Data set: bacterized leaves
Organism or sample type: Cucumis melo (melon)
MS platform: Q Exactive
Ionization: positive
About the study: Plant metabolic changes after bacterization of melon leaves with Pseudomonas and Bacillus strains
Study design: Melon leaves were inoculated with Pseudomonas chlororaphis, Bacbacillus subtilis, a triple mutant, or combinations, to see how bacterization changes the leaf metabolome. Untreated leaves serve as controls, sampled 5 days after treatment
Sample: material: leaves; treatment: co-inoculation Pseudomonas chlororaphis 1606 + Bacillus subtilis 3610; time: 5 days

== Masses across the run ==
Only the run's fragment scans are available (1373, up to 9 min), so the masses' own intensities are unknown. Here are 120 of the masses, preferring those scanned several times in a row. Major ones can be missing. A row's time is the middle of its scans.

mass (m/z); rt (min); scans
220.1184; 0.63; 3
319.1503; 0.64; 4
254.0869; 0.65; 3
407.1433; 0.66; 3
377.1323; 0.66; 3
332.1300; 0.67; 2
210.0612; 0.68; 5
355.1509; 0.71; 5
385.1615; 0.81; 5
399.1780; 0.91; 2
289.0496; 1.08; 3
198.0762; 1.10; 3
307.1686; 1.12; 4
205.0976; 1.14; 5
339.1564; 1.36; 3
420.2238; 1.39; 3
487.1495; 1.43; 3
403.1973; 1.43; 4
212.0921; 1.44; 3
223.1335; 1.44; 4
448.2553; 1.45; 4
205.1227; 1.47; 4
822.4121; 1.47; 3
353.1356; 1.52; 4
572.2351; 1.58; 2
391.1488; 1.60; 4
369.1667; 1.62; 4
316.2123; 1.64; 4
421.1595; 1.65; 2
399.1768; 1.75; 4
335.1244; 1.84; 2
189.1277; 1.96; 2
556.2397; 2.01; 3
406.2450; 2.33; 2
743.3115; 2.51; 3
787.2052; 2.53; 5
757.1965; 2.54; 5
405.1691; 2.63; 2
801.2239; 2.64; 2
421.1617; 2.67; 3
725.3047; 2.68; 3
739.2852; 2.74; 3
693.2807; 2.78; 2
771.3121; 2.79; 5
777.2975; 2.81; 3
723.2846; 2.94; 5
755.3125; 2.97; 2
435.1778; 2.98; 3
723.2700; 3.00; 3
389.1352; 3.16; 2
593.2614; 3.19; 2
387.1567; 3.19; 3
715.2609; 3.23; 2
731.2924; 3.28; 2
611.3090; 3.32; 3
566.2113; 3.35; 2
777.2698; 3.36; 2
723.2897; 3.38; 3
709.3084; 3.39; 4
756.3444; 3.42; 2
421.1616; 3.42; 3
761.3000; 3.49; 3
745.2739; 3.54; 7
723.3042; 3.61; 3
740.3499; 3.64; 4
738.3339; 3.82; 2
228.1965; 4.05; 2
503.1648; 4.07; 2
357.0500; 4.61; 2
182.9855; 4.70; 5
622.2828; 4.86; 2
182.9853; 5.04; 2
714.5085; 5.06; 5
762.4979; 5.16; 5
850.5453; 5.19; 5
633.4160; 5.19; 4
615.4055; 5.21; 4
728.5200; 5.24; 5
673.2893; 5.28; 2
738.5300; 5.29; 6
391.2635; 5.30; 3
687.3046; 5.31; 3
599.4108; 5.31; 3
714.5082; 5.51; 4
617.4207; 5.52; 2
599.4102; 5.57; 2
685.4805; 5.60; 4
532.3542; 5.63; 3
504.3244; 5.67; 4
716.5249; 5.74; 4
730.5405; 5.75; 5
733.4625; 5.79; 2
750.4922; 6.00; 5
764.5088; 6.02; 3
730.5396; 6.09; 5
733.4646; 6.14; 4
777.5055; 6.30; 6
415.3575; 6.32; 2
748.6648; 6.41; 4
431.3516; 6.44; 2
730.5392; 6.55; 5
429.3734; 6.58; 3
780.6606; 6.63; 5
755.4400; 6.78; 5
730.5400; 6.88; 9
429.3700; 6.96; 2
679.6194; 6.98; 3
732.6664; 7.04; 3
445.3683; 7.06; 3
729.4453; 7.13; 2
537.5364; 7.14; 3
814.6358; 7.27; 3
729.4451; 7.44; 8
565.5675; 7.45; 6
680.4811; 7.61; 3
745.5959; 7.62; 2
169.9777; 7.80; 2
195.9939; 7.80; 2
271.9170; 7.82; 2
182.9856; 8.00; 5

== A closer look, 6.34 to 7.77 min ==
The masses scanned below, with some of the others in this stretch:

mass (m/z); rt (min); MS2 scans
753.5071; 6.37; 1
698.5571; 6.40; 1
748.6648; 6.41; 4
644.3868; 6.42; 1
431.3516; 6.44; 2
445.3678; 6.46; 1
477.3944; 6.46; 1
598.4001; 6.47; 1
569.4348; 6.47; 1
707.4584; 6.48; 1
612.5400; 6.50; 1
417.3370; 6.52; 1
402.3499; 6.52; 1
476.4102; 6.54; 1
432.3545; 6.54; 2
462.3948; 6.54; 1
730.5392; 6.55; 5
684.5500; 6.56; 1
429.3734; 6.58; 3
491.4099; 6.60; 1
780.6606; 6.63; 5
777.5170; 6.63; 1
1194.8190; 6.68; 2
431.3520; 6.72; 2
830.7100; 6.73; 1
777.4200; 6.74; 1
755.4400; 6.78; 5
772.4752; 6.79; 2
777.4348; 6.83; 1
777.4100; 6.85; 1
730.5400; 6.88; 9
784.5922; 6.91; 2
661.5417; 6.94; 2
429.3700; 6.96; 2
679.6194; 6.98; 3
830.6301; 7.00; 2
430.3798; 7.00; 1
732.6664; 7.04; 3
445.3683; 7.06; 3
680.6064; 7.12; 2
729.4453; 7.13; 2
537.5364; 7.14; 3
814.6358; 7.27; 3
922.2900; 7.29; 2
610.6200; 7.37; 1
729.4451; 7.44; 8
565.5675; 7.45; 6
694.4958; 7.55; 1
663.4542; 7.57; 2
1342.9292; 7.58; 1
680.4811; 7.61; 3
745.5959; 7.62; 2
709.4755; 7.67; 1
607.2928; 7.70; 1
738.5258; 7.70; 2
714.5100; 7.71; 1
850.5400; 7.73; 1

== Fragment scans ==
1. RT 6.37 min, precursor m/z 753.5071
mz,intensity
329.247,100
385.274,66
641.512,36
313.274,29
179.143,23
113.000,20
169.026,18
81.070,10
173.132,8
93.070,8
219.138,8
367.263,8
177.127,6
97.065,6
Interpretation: Low-mass fragments fit 173.132 C13H17+, 97.065 C6H9O+, 93.070 C7H9+, 81.070 C6H9+. Ranked ion formulas (unconfirmed): C42H74O9P+, score 0.46. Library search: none.

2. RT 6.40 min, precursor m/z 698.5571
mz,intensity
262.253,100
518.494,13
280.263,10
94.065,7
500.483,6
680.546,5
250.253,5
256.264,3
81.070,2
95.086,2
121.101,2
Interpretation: Ion C40H76NO8+, likely [M+H]+ of C40H75NO8; structure open. Confidence 0.99. Class: Sphingolipids.
Peak formulas, by exact mass: 94.065 = C6H8N+; 250.253 = C17H32N+; 262.253 = C18H32N+; 280.263 = C18H34NO+; 500.483 = C34H62NO+; 518.494 = C34H64NO2+; 680.546 = C40H74NO7+

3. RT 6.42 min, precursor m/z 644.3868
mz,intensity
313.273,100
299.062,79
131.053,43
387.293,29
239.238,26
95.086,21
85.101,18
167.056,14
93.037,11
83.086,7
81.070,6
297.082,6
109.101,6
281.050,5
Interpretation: Low-mass fragments fit 109.101 C8H13+, 95.086 C7H11+, 85.101 C6H13+, 83.086 C6H11+, 81.070 C6H9+. No confident formula. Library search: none.

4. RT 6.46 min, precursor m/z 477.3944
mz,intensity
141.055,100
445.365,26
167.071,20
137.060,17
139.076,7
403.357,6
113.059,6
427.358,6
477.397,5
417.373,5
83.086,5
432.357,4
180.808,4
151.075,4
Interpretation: Ion C30H53O4+, likely [M+H]+ of C30H52O4; structure open. Confidence 0.85.
Peak formulas, by exact mass: 83.086 = C6H11+; 113.059 = C6H9O2+; 137.060 = C8H9O2+; 139.076 = C8H11O2+; 141.055 = C7H9O3+; 167.071 = C9H11O3+; 403.357 = C27H47O2+; 417.373 = C28H49O2+; 427.358 = C29H47O2+; 477.397 = C30H53O4+ precursor

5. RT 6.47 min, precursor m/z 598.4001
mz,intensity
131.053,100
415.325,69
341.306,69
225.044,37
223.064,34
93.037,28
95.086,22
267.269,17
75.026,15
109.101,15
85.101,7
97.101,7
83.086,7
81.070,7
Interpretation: Low-mass fragments fit 109.101 C8H13+, 97.101 C7H13+, 95.086 C7H11+, 85.101 C6H13+, 83.086 C6H11+, 81.070 C6H9+. No confident formula. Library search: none.

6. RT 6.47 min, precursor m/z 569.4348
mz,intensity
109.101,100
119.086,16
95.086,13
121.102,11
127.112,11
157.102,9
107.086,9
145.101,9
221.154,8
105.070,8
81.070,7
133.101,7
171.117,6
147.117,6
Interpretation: Composition C40H57O2+; not identified further. Confidence 1.00. Class: Prenol lipids.
Peak formulas, by exact mass: 81.070 = C6H9+; 95.086 = C7H11+; 105.070 = C8H9+; 107.086 = C8H11+; 109.101 = C8H13+; 119.086 = C9H11+; 121.102 = C9H13+; 127.112 = C8H15O+; 133.101 = C10H13+; 145.101 = C11H13+; 147.117 = C11H15+; 157.102 = C12H13+; 171.117 = C13H15+; 221.154 = C14H21O2+

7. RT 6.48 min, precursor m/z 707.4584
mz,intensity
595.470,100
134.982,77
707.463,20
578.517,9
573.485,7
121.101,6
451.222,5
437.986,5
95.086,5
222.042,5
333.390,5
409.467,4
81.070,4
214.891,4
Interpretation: Low-mass fragments fit 121.101 C9H13+, 95.086 C7H11+. No confident formula. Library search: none.

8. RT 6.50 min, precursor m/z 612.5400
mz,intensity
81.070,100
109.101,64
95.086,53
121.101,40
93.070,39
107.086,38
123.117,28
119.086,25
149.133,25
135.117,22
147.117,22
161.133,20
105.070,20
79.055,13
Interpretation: Tentative composition C40H70NO3+. Confidence 0.50.
Peak formulas, by exact mass: 79.055 = C6H7+; 81.070 = C6H9+; 93.070 = C7H9+; 95.086 = C7H11+; 105.070 = C8H9+; 107.086 = C8H11+; 109.101 = C8H13+; 119.086 = C9H11+; 121.101 = C9H13+; 123.117 = C9H15+; 135.117 = C10H15+; 147.117 = C11H15+; 149.133 = C11H17+; 161.133 = C12H17+

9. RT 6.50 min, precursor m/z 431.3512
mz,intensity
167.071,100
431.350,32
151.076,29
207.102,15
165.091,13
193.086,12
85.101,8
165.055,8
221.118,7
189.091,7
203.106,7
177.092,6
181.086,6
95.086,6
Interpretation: Ion C28H47O3+, likely [M+H]+ of C28H46O3; structure open. Confidence 0.75. Class: Prenol lipids.
Peak formulas, by exact mass: 85.101 = C6H13+; 95.086 = C7H11+; 151.076 = C9H11O2+; 165.055 = C9H9O3+; 165.091 = C10H13O2+; 167.071 = C9H11O3+; 177.092 = C11H13O2+; 181.086 = C10H13O3+; 189.091 = C12H13O2+; 193.086 = C11H13O3+; 207.102 = C12H15O3+; 221.118 = C13H17O3+; 431.350 = C28H47O3+ precursor
Possible structures for C28H46O3 [M+H]+ (probability): 0.25 CC(=CCC1=C(O)C(C)=C(C)C(=O)C1=O)CCCC(C)CCCC(C)CCCC(C)C; 0.19 CC1=C(C)C2=C(CCC(C)(CCCC(C)CCCC(C)CCCC(C)C)O2)C(=O)C1=O; 0.03 2-hexadecyl-2,7,8-trimethyl-3,4-dihydrochromene-5,6-dione, CCCCCCCCCCCCCCCCC1(C)CCC2=C(O1)C(C)=C(C)C(=O)C2=O; 0.53 something else

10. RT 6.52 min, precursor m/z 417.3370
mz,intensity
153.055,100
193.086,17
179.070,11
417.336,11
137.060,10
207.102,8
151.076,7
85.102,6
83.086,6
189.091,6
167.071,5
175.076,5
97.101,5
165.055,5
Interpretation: Composition C27H45O3+; not identified further. Confidence 1.00.
Peak formulas, by exact mass: 83.086 = C6H11+; 85.102 = C6H13+; 97.101 = C7H13+; 137.060 = C8H9O2+; 151.076 = C9H11O2+; 153.055 = C8H9O3+; 165.055 = C9H9O3+; 167.071 = C9H11O3+; 175.076 = C11H11O2+; 179.070 = C10H11O3+; 189.091 = C12H13O2+; 193.086 = C11H13O3+; 207.102 = C12H15O3+; 417.336 = C27H45O3+ precursor

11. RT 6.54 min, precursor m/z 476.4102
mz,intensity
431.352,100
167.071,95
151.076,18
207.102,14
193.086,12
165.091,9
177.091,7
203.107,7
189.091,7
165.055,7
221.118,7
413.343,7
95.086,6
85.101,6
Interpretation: Tentative composition C30H54NO3+. The call may need more than this one scan. Confidence 0.60.
Peak formulas, by exact mass: 85.101 = C6H13+; 95.086 = C7H11+; 151.076 = C9H11O2+; 165.055 = C9H9O3+; 165.091 = C10H13O2+; 167.071 = C9H11O3+; 177.091 = C11H13O2+; 189.091 = C12H13O2+; 193.086 = C11H13O3+; 203.107 = C13H15O2+; 207.102 = C12H15O3+; 221.118 = C13H17O3+; 413.343 = C28H45O2+; 431.352 = C28H47O3+

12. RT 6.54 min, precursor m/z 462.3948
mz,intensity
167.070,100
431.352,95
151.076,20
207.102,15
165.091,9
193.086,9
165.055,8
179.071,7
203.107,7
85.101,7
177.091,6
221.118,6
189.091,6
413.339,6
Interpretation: Level 4: C29H51NO3 | [M+H]+.
Peak formulas, by exact mass: 85.101 = C6H13+; 151.076 = C9H11O2+; 165.055 = C9H9O3+; 165.091 = C10H13O2+; 167.070 = C9H11O3+; 177.091 = C11H13O2+; 179.071 = C10H11O3+; 189.091 = C12H13O2+; 193.086 = C11H13O3+; 203.107 = C13H15O2+; 207.102 = C12H15O3+; 221.118 = C13H17O3+; 431.352 = C28H47O3+

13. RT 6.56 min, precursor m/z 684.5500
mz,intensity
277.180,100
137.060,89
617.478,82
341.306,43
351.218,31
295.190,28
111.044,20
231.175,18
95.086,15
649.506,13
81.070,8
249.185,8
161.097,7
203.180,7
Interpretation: Low-mass fragments fit 111.044 C6H7O2+, 95.086 C7H11+, 81.070 C6H9+. No confident formula. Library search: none.

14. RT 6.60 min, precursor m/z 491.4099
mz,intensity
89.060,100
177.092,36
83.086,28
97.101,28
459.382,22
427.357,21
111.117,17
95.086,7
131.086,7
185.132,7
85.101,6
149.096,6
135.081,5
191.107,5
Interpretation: Tentative composition C31H55O4+. Confidence 0.65.
Peak formulas, by exact mass: 83.086 = C6H11+; 85.101 = C6H13+; 95.086 = C7H11+; 97.101 = C7H13+; 111.117 = C8H15+; 131.086 = C10H11+; 135.081 = C9H11O+; 149.096 = C10H13O+; 177.092 = C11H13O2+; 185.132 = C14H17+; 191.107 = C12H15O2+; 427.357 = C29H47O2+

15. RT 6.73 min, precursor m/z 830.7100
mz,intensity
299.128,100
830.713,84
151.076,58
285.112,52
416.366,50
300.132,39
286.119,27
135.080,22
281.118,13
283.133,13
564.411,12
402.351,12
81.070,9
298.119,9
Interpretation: Tentative composition C56H93O4+. What was isolated is the M+1 isotope of that ion. Confidence 0.57.

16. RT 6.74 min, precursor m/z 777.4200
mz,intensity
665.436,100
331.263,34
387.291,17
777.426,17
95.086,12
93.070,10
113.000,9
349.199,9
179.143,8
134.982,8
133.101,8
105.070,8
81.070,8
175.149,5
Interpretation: Low-mass fragments fit 133.101 C10H13+, 105.070 C8H9+, 95.086 C7H11+, 93.070 C7H9+, 81.070 C6H9+. No confident formula. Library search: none.

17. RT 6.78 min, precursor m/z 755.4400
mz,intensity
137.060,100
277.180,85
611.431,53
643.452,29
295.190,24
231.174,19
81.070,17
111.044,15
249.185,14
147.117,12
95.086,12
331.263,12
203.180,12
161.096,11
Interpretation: Low-mass fragments fit 147.117 C11H15+, 111.044 C6H7O2+, 95.086 C7H11+, 81.070 C6H9+. Ranked ion formulas (unconfirmed): C43H63O11+, score 0.32. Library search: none.

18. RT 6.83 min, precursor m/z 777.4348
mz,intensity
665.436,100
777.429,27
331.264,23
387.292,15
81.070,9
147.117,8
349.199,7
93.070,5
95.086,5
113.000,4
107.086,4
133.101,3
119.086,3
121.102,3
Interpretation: Low-mass fragments fit 147.117 C11H15+, 81.070 C6H9+. No confident formula. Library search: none.

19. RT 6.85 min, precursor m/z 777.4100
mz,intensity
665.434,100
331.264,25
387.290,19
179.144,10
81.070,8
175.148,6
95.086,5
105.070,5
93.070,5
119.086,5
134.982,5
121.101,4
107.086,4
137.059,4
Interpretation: Low-mass fragments fit 95.086 C7H11+, 81.070 C6H9+. No confident formula. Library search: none.

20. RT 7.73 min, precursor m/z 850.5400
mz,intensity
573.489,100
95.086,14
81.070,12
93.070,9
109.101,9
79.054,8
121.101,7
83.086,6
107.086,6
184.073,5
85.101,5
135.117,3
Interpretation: Ion C43H81NO13P+, likely [M+NH4]+ of C43H77O13P; structure open. Confidence 0.99. Class: Glycerophospholipids.
Peak formulas, by exact mass: 79.054 = C6H7+; 81.070 = C6H9+; 83.086 = C6H11+; 85.101 = C6H13+; 93.070 = C7H9+; 95.086 = C7H11+; 107.086 = C8H11+; 109.101 = C8H13+; 121.101 = C9H13+; 184.073 = C5H15NO4P+; 573.489 = C37H65O4+

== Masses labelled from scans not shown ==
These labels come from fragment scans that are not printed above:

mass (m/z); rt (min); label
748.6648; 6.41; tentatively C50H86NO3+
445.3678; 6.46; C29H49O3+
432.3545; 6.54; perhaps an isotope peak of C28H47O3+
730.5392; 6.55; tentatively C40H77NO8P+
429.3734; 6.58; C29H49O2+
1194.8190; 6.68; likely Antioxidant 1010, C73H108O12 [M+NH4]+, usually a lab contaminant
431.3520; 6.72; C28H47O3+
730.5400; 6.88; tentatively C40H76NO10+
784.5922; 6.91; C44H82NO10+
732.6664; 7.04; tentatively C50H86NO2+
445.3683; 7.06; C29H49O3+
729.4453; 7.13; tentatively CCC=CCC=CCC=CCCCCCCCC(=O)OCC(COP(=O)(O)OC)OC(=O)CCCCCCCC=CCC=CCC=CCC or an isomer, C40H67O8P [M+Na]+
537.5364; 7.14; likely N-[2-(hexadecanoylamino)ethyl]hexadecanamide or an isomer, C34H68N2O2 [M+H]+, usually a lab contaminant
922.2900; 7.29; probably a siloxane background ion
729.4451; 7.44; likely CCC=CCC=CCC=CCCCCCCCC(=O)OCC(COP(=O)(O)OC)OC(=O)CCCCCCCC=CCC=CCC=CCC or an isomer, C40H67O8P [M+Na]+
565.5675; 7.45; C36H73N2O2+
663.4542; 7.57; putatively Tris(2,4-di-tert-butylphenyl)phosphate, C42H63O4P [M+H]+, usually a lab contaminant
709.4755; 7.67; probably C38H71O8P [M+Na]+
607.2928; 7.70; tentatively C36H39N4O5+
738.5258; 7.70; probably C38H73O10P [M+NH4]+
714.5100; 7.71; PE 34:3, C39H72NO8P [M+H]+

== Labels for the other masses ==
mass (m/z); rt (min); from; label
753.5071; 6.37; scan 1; not assigned
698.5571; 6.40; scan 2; probably C40H75NO8 [M+H]+
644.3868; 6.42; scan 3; not assigned
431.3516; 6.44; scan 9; probably C28H46O3 [M+H]+
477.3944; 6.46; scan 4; probably C30H52O4 [M+H]+
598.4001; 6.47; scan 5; not assigned
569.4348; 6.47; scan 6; C40H57O2+
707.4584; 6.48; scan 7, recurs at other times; not assigned (perhaps background, or a peak's tail)
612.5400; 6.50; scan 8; tentatively C40H70NO3+
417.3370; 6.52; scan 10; C27H45O3+
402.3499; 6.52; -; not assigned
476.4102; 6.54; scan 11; tentatively C30H54NO3+
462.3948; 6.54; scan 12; probably C29H51NO3 [M+H]+
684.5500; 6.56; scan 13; not assigned
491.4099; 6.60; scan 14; tentatively C31H55O4+
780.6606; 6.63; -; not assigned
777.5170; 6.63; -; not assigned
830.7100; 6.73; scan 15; perhaps an isotope peak of C56H93O4+
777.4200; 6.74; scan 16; not assigned
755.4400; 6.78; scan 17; not assigned
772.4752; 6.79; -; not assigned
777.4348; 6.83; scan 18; not assigned
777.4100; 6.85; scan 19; not assigned
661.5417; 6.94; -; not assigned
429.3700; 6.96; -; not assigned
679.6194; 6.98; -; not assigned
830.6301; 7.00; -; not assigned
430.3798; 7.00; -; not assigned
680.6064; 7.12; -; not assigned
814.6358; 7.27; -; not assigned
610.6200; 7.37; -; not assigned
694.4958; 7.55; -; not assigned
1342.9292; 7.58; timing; probably [2M+NH4]+ of the molecule that gives 663.4542 (putatively Tris(2,4-di-tert-butylphenyl)phosphate), usually a lab contaminant
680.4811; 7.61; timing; probably [M+NH4]+ of the molecule that gives 663.4542 (putatively Tris(2,4-di-tert-butylphenyl)phosphate), usually a lab contaminant
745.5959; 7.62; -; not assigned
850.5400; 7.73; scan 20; probably C43H77O13P [M+NH4]+

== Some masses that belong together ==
- At 7.57 min, 3 masses probably come from one molecule, putatively Tris(2,4-di-tert-butylphenyl)phosphate (C42H63O4P), usually a lab contaminant: 663.4542 [M+H]+, 680.4811 [M+NH4]+ and 1342.9292 [2M+NH4]+.